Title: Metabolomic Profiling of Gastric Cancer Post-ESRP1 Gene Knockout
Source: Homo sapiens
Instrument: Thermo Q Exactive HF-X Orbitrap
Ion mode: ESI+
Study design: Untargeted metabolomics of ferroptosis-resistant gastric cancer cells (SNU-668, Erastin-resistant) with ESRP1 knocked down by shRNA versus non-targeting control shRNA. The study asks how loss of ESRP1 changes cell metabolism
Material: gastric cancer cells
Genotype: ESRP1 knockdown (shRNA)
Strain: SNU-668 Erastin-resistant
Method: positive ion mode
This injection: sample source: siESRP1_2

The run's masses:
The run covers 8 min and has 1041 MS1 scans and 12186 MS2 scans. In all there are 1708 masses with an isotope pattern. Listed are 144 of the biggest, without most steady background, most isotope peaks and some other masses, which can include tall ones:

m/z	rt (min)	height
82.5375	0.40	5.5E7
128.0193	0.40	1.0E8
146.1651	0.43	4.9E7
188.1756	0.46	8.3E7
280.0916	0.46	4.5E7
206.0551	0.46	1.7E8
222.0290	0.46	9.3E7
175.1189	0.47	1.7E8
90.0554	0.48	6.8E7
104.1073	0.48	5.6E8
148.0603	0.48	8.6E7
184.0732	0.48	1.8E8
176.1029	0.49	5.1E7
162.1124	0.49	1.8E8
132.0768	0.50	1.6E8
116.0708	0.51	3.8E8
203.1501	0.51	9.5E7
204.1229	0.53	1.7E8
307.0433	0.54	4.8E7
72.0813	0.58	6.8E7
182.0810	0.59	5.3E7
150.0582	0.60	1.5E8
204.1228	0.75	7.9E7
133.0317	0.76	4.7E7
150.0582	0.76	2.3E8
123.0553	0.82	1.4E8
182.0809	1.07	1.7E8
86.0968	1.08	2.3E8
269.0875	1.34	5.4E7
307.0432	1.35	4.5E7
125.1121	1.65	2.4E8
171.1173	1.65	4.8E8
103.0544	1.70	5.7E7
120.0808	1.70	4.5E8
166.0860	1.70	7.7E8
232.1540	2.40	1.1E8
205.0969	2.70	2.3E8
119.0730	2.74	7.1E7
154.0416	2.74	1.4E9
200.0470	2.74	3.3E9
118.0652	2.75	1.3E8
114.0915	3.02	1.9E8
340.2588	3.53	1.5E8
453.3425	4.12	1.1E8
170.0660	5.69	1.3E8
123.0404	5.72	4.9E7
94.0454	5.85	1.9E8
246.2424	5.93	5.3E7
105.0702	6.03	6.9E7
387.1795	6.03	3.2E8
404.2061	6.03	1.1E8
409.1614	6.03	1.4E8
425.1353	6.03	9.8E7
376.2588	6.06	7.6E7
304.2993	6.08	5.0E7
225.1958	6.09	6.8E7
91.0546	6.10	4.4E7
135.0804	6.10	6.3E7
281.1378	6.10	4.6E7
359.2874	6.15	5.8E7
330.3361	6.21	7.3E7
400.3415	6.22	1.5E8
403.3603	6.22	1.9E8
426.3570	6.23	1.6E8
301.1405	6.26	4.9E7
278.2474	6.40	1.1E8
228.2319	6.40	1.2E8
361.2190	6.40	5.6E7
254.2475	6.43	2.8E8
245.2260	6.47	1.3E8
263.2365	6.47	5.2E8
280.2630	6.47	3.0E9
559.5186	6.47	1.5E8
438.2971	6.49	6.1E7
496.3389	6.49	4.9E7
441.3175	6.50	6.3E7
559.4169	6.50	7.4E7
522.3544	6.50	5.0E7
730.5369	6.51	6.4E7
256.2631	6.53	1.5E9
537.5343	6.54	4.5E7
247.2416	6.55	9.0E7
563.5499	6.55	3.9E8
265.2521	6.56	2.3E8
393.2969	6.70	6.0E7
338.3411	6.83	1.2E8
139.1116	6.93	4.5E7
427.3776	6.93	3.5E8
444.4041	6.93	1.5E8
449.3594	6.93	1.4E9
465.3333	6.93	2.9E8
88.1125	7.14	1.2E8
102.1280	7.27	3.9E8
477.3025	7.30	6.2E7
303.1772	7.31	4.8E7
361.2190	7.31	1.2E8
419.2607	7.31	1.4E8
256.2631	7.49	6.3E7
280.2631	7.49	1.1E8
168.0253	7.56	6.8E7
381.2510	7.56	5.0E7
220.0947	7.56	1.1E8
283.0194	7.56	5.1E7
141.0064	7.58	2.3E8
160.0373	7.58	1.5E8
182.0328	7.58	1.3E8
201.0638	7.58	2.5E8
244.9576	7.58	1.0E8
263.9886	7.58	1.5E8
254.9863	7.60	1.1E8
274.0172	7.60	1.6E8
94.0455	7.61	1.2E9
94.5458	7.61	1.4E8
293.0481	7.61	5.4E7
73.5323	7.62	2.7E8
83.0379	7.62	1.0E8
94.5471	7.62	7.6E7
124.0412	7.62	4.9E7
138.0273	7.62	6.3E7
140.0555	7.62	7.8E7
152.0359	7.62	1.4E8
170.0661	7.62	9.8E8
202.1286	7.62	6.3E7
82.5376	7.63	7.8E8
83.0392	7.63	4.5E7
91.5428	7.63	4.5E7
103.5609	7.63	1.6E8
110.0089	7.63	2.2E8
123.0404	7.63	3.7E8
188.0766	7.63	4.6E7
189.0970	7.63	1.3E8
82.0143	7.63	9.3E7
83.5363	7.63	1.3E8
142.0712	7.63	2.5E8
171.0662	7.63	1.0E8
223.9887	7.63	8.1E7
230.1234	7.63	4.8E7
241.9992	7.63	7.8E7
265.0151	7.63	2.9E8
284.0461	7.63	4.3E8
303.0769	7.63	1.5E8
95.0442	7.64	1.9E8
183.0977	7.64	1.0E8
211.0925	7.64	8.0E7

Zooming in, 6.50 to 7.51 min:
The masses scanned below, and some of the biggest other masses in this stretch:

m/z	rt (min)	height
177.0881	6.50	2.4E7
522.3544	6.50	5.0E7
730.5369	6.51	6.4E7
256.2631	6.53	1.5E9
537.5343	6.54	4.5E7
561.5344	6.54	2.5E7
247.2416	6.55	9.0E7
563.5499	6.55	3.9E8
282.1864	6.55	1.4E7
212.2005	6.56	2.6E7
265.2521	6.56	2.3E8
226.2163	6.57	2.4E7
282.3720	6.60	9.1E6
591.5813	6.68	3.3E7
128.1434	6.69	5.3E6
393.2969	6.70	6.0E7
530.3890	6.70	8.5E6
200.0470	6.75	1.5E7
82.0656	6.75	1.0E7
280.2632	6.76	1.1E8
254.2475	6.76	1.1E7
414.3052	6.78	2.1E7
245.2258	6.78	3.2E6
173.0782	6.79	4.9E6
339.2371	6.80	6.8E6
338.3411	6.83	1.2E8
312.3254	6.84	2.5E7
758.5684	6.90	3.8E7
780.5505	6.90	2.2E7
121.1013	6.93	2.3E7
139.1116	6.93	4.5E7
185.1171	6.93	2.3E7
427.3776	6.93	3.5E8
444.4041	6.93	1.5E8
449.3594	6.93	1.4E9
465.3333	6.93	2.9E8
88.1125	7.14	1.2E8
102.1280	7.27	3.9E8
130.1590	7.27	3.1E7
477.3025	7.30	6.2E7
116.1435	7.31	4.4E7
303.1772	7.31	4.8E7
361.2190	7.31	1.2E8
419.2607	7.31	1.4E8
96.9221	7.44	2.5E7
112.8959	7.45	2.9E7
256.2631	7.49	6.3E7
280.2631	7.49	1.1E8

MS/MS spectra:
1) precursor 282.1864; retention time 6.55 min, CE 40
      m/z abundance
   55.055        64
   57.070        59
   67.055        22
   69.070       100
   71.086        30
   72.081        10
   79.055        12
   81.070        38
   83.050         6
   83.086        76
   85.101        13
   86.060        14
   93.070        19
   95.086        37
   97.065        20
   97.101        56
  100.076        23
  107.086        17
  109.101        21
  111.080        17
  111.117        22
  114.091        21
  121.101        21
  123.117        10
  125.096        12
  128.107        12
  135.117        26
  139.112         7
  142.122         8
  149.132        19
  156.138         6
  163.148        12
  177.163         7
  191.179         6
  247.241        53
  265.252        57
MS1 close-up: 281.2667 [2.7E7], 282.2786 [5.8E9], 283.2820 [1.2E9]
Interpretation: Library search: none. No confident formula. By mass alone: 163.148 C12H19+, 156.138 C9H18NO+, 149.132 C11H17+, 135.117 C10H15+, 128.107 C7H14NO+, 125.096 C8H13O+, 123.117 C9H15+, 121.101 C9H13+, 111.117 C8H15+, 111.080 C7H11O+, 109.101 C8H13+, 107.086 C8H11+, 100.076 C5H10NO+, 97.101 C7H13+, 97.065 C6H9O+, 95.086 C7H11+, 93.070 C7H9+, 86.060 C4H8NO+, 85.101 C6H13+, 83.086 C6H11+, 83.050 C5H7O+, 81.070 C6H9+, 79.055 C6H7+, 72.081 C4H10N+, 71.086 C5H11+, 69.070 C5H9+, 67.055 C5H7+, 57.070 C4H9+, 55.055 C4H7+. The spectrum may be mixed.

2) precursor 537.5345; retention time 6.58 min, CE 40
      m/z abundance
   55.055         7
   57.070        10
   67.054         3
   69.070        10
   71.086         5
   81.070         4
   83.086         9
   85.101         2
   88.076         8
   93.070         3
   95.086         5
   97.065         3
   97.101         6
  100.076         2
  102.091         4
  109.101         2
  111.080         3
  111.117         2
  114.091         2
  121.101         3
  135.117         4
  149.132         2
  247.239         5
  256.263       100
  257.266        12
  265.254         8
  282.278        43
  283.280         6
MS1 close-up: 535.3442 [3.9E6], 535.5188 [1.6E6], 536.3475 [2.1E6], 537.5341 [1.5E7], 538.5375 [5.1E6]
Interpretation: The ion is C34H69N2O2+.

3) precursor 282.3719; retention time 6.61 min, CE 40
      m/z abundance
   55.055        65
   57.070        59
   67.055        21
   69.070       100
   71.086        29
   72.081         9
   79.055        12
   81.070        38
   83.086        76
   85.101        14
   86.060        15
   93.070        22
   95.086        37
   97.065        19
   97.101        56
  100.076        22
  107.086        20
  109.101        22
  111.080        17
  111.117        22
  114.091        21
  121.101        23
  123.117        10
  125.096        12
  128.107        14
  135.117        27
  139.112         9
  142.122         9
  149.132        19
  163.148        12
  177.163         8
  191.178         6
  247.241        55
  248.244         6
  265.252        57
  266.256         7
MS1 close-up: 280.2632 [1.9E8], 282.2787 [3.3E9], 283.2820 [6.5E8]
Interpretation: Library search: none. No confident formula. By mass alone: 81.070 C6H9+, 79.055 C6H7+, 72.081 C4H10N+, 71.086 C5H11+, 69.070 C5H9+, 67.055 C5H7+, 57.070 C4H9+, 55.055 C4H7+. The spectrum may be mixed.

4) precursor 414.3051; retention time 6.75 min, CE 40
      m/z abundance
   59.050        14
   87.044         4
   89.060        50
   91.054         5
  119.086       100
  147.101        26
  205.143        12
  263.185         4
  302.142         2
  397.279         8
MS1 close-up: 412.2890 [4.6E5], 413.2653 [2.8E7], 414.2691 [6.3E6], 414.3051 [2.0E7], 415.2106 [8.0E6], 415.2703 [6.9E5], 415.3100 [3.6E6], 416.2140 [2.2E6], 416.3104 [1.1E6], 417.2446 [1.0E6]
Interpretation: C19H44NO8+; most likely C19H40O8 as [M+NH4]+. No structure assigned.
Peak assignments:
- 59.050 = C3H7O+
- 87.044 = C4H7O2+
- 89.060 = C4H9O2+
- 91.054 = C7H7+
- 119.086 = C9H11+
- 147.101 = C7H15O3+
- 205.143 = C10H21O4+
- 397.279 = C19H41O8+ (loss of NH3)

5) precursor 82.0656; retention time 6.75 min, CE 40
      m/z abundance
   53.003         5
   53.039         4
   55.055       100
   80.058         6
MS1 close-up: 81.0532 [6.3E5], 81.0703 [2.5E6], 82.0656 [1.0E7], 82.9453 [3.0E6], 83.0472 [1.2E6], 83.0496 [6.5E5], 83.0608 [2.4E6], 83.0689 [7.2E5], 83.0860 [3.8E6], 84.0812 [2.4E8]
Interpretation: Tentative composition C5H8N+.
Peak assignments:
- 55.055 = C4H7+ (loss of HCN)

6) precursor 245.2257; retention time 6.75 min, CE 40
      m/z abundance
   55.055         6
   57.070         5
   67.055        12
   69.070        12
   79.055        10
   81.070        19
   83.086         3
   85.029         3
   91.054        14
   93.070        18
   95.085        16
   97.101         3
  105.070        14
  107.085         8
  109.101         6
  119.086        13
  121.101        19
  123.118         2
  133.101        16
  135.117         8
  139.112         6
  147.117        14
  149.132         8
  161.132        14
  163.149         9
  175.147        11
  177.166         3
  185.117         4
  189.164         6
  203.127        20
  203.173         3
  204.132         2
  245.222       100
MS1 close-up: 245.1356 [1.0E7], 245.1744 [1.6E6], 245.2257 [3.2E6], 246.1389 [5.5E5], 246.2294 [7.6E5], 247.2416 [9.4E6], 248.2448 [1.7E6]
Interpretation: The ion is C18H29+. The spectrum may be mixed.
Ranked candidates for C18H30O [M+H-H2O]+:
- octadeca-7,9,12,15-tetraen-6-ol, CCC=CCC=CCC=CC=CC(O)CCCCC: 0.18
- octadeca-3,5,9,12-tetraen-7-ol, CCC=CC=CC(O)CC=CCC=CCCCCC: 0.05
- octadeca-4,6,9,12-tetraen-3-ol, CCCCCC=CCC=CCC=CC=CC(O)CC: 0.04
- none of these: 0.73
Peak assignments:
- 55.055 = C4H7+ (loss of C14H22)
- 57.070 = C4H9+ (loss of C14H20)
- 67.055 = C5H7+ (loss of C13H22)
- 69.070 = C5H9+ (loss of C13H20)
- 79.055 = C6H7+ (loss of C12H22)
- 81.070 = C6H9+ (loss of C12H20)
- 83.086 = C6H11+ (loss of C12H18)
- 91.054 = C7H7+ (loss of C11H22)
- 93.070 = C7H9+ (loss of C11H20)
- 95.085 = C7H11+ (loss of C11H18)
- 97.101 = C7H13+ (loss of C11H16)
- 105.070 = C8H9+ (loss of C10H20)
- 107.085 = C8H11+ (loss of C10H18)
- 109.101 = C8H13+ (loss of C10H16)
- 119.086 = C9H11+ (loss of C9H18)
- 121.101 = C9H13+ (loss of C9H16)
- 123.118 = C9H15+ (loss of C9H14)
- 133.101 = C10H13+ (loss of C8H16)
- 135.117 = C10H15+ (loss of C8H14)
- 147.117 = C11H15+ (loss of C7H14)
- 161.132 = C12H17+ (loss of C6H12)
- 163.149 = C12H19+ (loss of C6H10)
- 189.164 = C14H21+ (loss of C4H8)

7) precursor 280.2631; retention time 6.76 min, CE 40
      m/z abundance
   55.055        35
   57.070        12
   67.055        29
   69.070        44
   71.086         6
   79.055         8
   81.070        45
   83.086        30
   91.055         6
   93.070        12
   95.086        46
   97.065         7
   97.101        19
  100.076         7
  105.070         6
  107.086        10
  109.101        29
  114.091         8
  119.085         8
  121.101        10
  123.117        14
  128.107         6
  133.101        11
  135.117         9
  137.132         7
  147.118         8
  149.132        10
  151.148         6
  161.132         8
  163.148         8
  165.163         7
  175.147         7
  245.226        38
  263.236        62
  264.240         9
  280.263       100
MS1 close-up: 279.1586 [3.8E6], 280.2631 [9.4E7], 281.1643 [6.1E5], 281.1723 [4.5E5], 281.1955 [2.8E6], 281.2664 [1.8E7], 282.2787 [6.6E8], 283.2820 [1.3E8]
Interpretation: The ion is C18H34NO+. Class: Fatty Acyls. Possibly formed in the source.
Peak assignments:
- 55.055 = C4H7+
- 57.070 = C4H9+
- 67.055 = C5H7+
- 69.070 = C5H9+
- 71.086 = C5H11+
- 79.055 = C6H7+
- 81.070 = C6H9+ (loss of C12H25NO)
- 83.086 = C6H11+ (loss of C12H23NO)
- 91.055 = C7H7+
- 93.070 = C7H9+ (loss of C11H25NO)
- 95.086 = C7H11+ (loss of C11H23NO)
- 97.065 = C6H9O+ (loss of C12H25N)
- 97.101 = C7H13+ (loss of C11H21NO)
- 100.076 = C5H10NO+ (loss of C13H24)
- 105.070 = C8H9+
- 107.086 = C8H11+ (loss of C10H23NO)
- 109.101 = C8H13+ (loss of C10H21NO)
- 114.091 = C6H12NO+ (loss of C12H22)
- 119.085 = C9H11+
- 121.101 = C9H13+ (loss of C9H21NO)
- 123.117 = C9H15+ (loss of C9H19NO)
- 128.107 = C7H14NO+ (loss of C11H20)
- 133.101 = C10H13+
- 135.117 = C10H15+ (loss of C8H19NO)
- 137.132 = C10H17+ (loss of C8H17NO)
- 147.118 = C11H15+
- 149.132 = C11H17+ (loss of C7H17NO)
- 151.148 = C11H19+ (loss of C7H15NO)
- 163.148 = C12H19+ (loss of C6H15NO)
- 165.163 = C12H21+ (loss of C6H13NO)
- 245.226 = C18H29+ (loss of H2O + NH3)
- 280.263 = C18H34NO+ (precursor)

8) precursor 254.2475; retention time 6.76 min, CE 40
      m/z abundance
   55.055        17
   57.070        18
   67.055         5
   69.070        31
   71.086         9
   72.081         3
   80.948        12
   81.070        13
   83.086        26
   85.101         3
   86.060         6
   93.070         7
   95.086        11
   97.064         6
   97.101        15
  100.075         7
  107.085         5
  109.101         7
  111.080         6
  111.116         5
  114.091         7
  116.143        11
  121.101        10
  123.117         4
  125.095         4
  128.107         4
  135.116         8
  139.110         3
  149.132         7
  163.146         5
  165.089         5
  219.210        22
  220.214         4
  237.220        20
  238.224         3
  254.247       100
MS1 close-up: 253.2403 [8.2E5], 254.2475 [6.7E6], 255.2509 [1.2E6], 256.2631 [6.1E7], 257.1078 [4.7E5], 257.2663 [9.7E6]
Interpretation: C16H32NO+; most likely C16H31NO as [M+H]+. No structure assigned. Class: Fatty Acyls.
Peak assignments:
- 55.055 = C4H7+ (loss of C12H25NO)
- 57.070 = C4H9+ (loss of C12H23NO)
- 67.055 = C5H7+ (loss of C11H25NO)
- 69.070 = C5H9+ (loss of C11H23NO)
- 71.086 = C5H11+ (loss of C11H21NO)
- 72.081 = C4H10N+ (loss of C12H22O)
- 81.070 = C6H9+ (loss of C10H23NO)
- 83.086 = C6H11+ (loss of C10H21NO)
- 85.101 = C6H13+ (loss of C10H19NO)
- 86.060 = C4H8NO+ (loss of C12H24)
- 93.070 = C7H9+
- 95.086 = C7H11+ (loss of C9H21NO)
- 97.064 = C6H9O+ (loss of C10H23N)
- 97.101 = C7H13+ (loss of C9H19NO)
- 100.075 = C5H10NO+ (loss of C11H22)
- 107.085 = C8H11+
- 109.101 = C8H13+ (loss of C8H19NO)
- 111.080 = C7H11O+ (loss of C9H21N)
- 111.116 = C8H15+ (loss of C8H17NO)
- 114.091 = C6H12NO+ (loss of C10H20)
- 116.143 = C7H18N+ (loss of C9H14O)
- 121.101 = C9H13+
- 123.117 = C9H15+ (loss of C7H17NO)
- 125.095 = C8H13O+ (loss of C8H19N)
- 128.107 = C7H14NO+ (loss of C9H18)
- 135.116 = C10H15+
- 254.247 = C16H32NO+ (precursor)

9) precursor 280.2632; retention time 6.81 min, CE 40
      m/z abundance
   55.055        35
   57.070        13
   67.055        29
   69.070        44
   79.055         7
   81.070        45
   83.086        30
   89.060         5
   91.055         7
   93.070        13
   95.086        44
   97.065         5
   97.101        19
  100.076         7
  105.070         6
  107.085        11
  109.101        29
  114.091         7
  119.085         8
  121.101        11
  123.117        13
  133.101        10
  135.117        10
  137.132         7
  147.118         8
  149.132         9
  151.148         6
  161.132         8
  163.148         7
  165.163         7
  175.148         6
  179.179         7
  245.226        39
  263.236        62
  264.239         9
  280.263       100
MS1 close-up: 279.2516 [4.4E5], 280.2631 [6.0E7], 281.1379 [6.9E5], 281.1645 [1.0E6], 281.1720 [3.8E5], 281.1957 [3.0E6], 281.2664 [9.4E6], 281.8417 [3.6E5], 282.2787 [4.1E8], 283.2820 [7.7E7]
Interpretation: The ion is C18H34NO+. Class: Fatty Acyls. Possibly formed in the source.
Peak assignments:
- 55.055 = C4H7+
- 57.070 = C4H9+
- 67.055 = C5H7+
- 69.070 = C5H9+
- 79.055 = C6H7+
- 81.070 = C6H9+ (loss of C12H25NO)
- 83.086 = C6H11+ (loss of C12H23NO)
- 91.055 = C7H7+
- 93.070 = C7H9+ (loss of C11H25NO)
- 95.086 = C7H11+ (loss of C11H23NO)
- 97.065 = C6H9O+ (loss of C12H25N)
- 97.101 = C7H13+ (loss of C11H21NO)
- 100.076 = C5H10NO+ (loss of C13H24)
- 105.070 = C8H9+
- 107.085 = C8H11+ (loss of C10H23NO)
- 109.101 = C8H13+ (loss of C10H21NO)
- 114.091 = C6H12NO+ (loss of C12H22)
- 119.085 = C9H11+
- 121.101 = C9H13+ (loss of C9H21NO)
- 123.117 = C9H15+ (loss of C9H19NO)
- 133.101 = C10H13+
- 135.117 = C10H15+ (loss of C8H19NO)
- 137.132 = C10H17+ (loss of C8H17NO)
- 149.132 = C11H17+ (loss of C7H17NO)
- 151.148 = C11H19+ (loss of C7H15NO)
- 163.148 = C12H19+ (loss of C6H15NO)
- 165.163 = C12H21+ (loss of C6H13NO)
- 179.179 = C13H23+ (loss of C5H11NO)
- 245.226 = C18H29+ (loss of H2O + NH3)
- 280.263 = C18H34NO+ (precursor)

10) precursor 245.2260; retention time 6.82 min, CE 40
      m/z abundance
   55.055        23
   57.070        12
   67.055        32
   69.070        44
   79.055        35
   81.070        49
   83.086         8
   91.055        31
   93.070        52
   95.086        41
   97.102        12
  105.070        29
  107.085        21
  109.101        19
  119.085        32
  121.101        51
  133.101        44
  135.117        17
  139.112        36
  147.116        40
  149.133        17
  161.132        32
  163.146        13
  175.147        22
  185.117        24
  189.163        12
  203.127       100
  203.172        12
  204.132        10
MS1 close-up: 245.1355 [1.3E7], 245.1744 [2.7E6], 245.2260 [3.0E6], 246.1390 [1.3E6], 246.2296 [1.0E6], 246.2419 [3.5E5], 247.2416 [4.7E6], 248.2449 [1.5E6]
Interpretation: The ion is C18H29+. The spectrum may be mixed.
Peak assignments:
- 55.055 = C4H7+ (loss of C14H22)
- 57.070 = C4H9+ (loss of C14H20)
- 67.055 = C5H7+ (loss of C13H22)
- 69.070 = C5H9+ (loss of C13H20)
- 79.055 = C6H7+ (loss of C12H22)
- 81.070 = C6H9+ (loss of C12H20)
- 83.086 = C6H11+ (loss of C12H18)
- 91.055 = C7H7+ (loss of C11H22)
- 93.070 = C7H9+ (loss of C11H20)
- 95.086 = C7H11+ (loss of C11H18)
- 97.102 = C7H13+ (loss of C11H16)
- 105.070 = C8H9+ (loss of C10H20)
- 107.085 = C8H11+ (loss of C10H18)
- 109.101 = C8H13+ (loss of C10H16)
- 119.085 = C9H11+ (loss of C9H18)
- 121.101 = C9H13+ (loss of C9H16)
- 133.101 = C10H13+ (loss of C8H16)
- 135.117 = C10H15+ (loss of C8H14)
- 147.116 = C11H15+ (loss of C7H14)
- 149.133 = C11H17+ (loss of C7H12)
- 161.132 = C12H17+ (loss of C6H12)
- 175.147 = C13H19+ (loss of C5H10)

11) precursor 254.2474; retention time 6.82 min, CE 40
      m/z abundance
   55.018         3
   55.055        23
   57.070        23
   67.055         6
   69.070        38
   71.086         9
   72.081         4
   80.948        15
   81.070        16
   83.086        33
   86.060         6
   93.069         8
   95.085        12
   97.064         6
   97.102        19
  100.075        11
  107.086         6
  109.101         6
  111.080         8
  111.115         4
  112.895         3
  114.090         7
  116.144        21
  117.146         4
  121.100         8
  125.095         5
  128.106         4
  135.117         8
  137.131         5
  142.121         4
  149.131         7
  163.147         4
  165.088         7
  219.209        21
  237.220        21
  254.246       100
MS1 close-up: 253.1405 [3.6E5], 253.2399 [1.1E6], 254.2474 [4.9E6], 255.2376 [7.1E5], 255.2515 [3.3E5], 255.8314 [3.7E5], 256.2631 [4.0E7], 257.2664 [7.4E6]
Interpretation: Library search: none. Tentative formulas, best first: C16H32NO+ 0.90. Under C16H32NO+: peaks explained: 135.117 C10H15+, 128.106 C7H14NO+, 125.095 C8H13O+, 116.144 C7H18N+, 111.080 C7H11O+, 109.101 C8H13+, 107.086 C8H11+, 100.075 C5H10NO+, 97.102 C7H13+, 97.064 C6H9O+, 95.085 C7H11+, 93.069 C7H9+, 86.060 C4H8NO+, 83.086 C6H11+, 81.070 C6H9+, 72.081 C4H10N+, 71.086 C5H11+, 69.070 C5H9+, 67.055 C5H7+, 57.070 C4H9+, 55.055 C4H7+, 55.018 C3H3O+.

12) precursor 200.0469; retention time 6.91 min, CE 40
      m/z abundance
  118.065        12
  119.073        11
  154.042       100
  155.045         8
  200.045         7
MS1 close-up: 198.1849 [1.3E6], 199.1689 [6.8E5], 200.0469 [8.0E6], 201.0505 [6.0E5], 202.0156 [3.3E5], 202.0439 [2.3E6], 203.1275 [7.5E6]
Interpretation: Neutral formula C9H10ClNO2 ([M+H]+); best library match Fenclonine, SMILES Clc1ccc(CC(N)C(=O)O)cc1.
Peak assignments:
- 118.065 = C8H8N+ (loss of CH3ClO2)
- 119.073 = C8H9N+•
- 154.042 = C8H9ClN+ (loss of CH2O2)
- 200.045 = C9H11ClNO2+ (precursor)

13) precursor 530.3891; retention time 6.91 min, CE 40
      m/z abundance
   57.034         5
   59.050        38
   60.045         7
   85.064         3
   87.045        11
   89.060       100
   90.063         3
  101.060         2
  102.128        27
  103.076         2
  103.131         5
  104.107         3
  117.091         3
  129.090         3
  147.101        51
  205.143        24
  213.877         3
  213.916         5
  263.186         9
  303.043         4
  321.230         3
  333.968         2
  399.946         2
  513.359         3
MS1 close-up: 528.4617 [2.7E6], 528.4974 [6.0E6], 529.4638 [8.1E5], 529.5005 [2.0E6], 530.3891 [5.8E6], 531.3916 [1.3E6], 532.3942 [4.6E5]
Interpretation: The ion is C25H56NO10+.
Peak assignments:
- 57.034 = C3H5O+
- 59.050 = C3H7O+
- 87.045 = C4H7O2+
- 89.060 = C4H9O2+
- 147.101 = C7H15O3+
- 205.143 = C10H21O4+
- 263.186 = C13H27O5+

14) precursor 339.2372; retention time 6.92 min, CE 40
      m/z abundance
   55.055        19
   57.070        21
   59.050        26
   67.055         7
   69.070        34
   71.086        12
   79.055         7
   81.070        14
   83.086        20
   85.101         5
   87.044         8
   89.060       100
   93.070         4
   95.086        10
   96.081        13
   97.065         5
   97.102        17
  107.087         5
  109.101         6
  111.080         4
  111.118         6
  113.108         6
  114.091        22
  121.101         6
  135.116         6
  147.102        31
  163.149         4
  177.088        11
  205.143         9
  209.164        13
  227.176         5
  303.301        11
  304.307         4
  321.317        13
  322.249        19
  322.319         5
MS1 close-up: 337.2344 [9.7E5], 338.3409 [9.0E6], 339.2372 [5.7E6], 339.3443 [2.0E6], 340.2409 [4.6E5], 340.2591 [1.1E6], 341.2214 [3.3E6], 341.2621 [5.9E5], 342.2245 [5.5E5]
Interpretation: C16H35O7+; most likely C16H34O7 as [M+H]+. No structure assigned. Class: Organooxygen compounds.
Ranked candidates for C16H34O7 [M+H]+:
- CC(O)COC(C)COC(C)COC(C)COCCOCCO: 0.09
- CC(CO)OCC(C)OCC(C)OCC(C)OCCOCCO (in silico): 0.03
- none of these: 0.88
Peak assignments:
- 55.055 = C4H7+
- 57.070 = C4H9+
- 59.050 = C3H7O+
- 67.055 = C5H7+
- 69.070 = C5H9+
- 71.086 = C5H11+
- 79.055 = C6H7+
- 81.070 = C6H9+
- 83.086 = C6H11+
- 85.101 = C6H13+
- 87.044 = C4H7O2+
- 89.060 = C4H9O2+
- 93.070 = C7H9+
- 95.086 = C7H11+
- 97.065 = C6H9O+
- 97.102 = C7H13+
- 109.101 = C8H13+
- 111.080 = C7H11O+
- 111.118 = C8H15+
- 121.101 = C9H13+
- 147.102 = C7H15O3+ (loss of C9H20O4)
- 205.143 = C10H21O4+ (loss of C6H14O3)

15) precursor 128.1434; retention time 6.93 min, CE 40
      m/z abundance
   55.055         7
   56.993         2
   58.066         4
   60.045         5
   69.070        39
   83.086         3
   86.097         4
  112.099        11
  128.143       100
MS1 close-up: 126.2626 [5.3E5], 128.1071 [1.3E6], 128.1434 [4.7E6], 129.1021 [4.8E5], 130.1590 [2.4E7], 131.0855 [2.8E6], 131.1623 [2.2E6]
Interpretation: The ion is C8H18N+.
Peak assignments:
- 55.055 = C4H7+ (loss of C4H11N)
- 58.066 = C3H8N+ (loss of C5H10)
- 69.070 = C5H9+ (loss of C3H9N)
- 83.086 = C6H11+ (loss of C2H7N)
- 86.097 = C5H12N+ (loss of C3H6)
- 128.143 = C8H18N+ (precursor)

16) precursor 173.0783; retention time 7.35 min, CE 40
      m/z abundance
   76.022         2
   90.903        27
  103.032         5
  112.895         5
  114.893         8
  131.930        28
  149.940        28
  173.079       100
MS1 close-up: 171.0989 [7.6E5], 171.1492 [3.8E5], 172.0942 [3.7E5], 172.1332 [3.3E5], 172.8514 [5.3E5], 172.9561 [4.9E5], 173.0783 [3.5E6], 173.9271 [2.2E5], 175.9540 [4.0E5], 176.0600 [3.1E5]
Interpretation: Reads as inorganic or metal-containing ion.

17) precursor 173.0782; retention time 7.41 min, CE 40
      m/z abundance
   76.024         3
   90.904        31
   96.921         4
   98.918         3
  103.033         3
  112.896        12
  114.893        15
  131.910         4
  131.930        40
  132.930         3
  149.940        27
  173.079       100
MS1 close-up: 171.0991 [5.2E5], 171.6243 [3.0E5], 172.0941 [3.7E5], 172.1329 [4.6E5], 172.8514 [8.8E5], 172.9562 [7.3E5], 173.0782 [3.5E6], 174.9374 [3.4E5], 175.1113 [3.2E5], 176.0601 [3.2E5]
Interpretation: Reads as inorganic or metal-containing ion.

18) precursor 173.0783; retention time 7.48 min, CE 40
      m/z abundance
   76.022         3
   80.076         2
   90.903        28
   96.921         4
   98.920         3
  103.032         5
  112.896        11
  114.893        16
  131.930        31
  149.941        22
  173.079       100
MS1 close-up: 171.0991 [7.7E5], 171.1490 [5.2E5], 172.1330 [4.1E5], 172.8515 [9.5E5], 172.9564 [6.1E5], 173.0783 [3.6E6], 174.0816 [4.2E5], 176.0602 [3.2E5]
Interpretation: Reads as inorganic or metal-containing ion.

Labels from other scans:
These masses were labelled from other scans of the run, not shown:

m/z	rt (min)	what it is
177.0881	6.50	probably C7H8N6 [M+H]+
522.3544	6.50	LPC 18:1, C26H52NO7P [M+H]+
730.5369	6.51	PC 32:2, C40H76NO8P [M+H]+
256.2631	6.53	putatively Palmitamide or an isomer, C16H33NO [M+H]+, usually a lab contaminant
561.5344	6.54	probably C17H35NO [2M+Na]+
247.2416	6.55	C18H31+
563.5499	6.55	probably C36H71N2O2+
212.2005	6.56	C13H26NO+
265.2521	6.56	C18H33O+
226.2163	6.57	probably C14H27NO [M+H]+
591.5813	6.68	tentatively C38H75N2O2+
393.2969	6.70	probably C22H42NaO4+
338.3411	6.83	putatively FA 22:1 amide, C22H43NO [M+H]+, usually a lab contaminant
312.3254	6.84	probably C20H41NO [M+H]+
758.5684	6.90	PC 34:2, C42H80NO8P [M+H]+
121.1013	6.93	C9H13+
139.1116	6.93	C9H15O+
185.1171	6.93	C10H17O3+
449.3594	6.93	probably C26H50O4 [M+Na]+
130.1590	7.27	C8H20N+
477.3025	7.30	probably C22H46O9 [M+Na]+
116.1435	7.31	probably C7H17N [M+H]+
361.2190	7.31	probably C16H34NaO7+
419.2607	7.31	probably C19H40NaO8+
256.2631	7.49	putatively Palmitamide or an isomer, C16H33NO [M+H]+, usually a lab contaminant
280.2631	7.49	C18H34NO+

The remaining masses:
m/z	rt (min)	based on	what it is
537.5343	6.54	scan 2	probably C34H69N2O2+
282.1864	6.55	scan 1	unassigned
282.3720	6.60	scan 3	unassigned
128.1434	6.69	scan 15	C8H18N+
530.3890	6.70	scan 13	C25H56NO10+
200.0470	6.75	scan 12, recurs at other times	putatively Fenclonine, C9H10ClNO2 [M+H]+, often an added standard (perhaps background, or a peak's tail)
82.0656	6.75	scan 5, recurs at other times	tentatively C5H8N+ (perhaps background, or a peak's tail)
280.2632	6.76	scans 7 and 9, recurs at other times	C18H34NO+ (perhaps background, or a peak's tail)
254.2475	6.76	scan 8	probably C16H31NO [M+H]+
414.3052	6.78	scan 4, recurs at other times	probably C19H40O8 [M+NH4]+ (perhaps background, or a peak's tail)
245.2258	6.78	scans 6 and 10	C18H29+ (the spectrum may be mixed)
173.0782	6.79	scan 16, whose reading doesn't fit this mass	unassigned
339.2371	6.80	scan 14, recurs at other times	probably C16H34O7 [M+H]+ (perhaps background, or a peak's tail)
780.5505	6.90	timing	probably [M+Na]+ of the molecule that gives 758.5684 (PC 34:2)
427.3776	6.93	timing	probably [M+H]+ of the molecule that gives 449.3594 (C26H50O4)
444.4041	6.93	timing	probably [M+NH4]+ of the molecule that gives 449.3594 (C26H50O4)
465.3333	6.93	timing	probably [M+K]+ of the molecule that gives 449.3594 (C26H50O4)
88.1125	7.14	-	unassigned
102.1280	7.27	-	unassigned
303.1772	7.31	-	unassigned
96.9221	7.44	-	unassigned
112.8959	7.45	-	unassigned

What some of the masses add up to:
- At 6.90 min, 2 masses probably come from one molecule, PC 34:2 (C42H80NO8P): 758.5684 [M+H]+ and 780.5505 [M+Na]+.
- At 6.93 min, 4 masses probably come from one molecule, C26H50O4: 449.3594 [M+Na]+, 427.3776 [M+H]+, 444.4041 [M+NH4]+ and 465.3333 [M+K]+.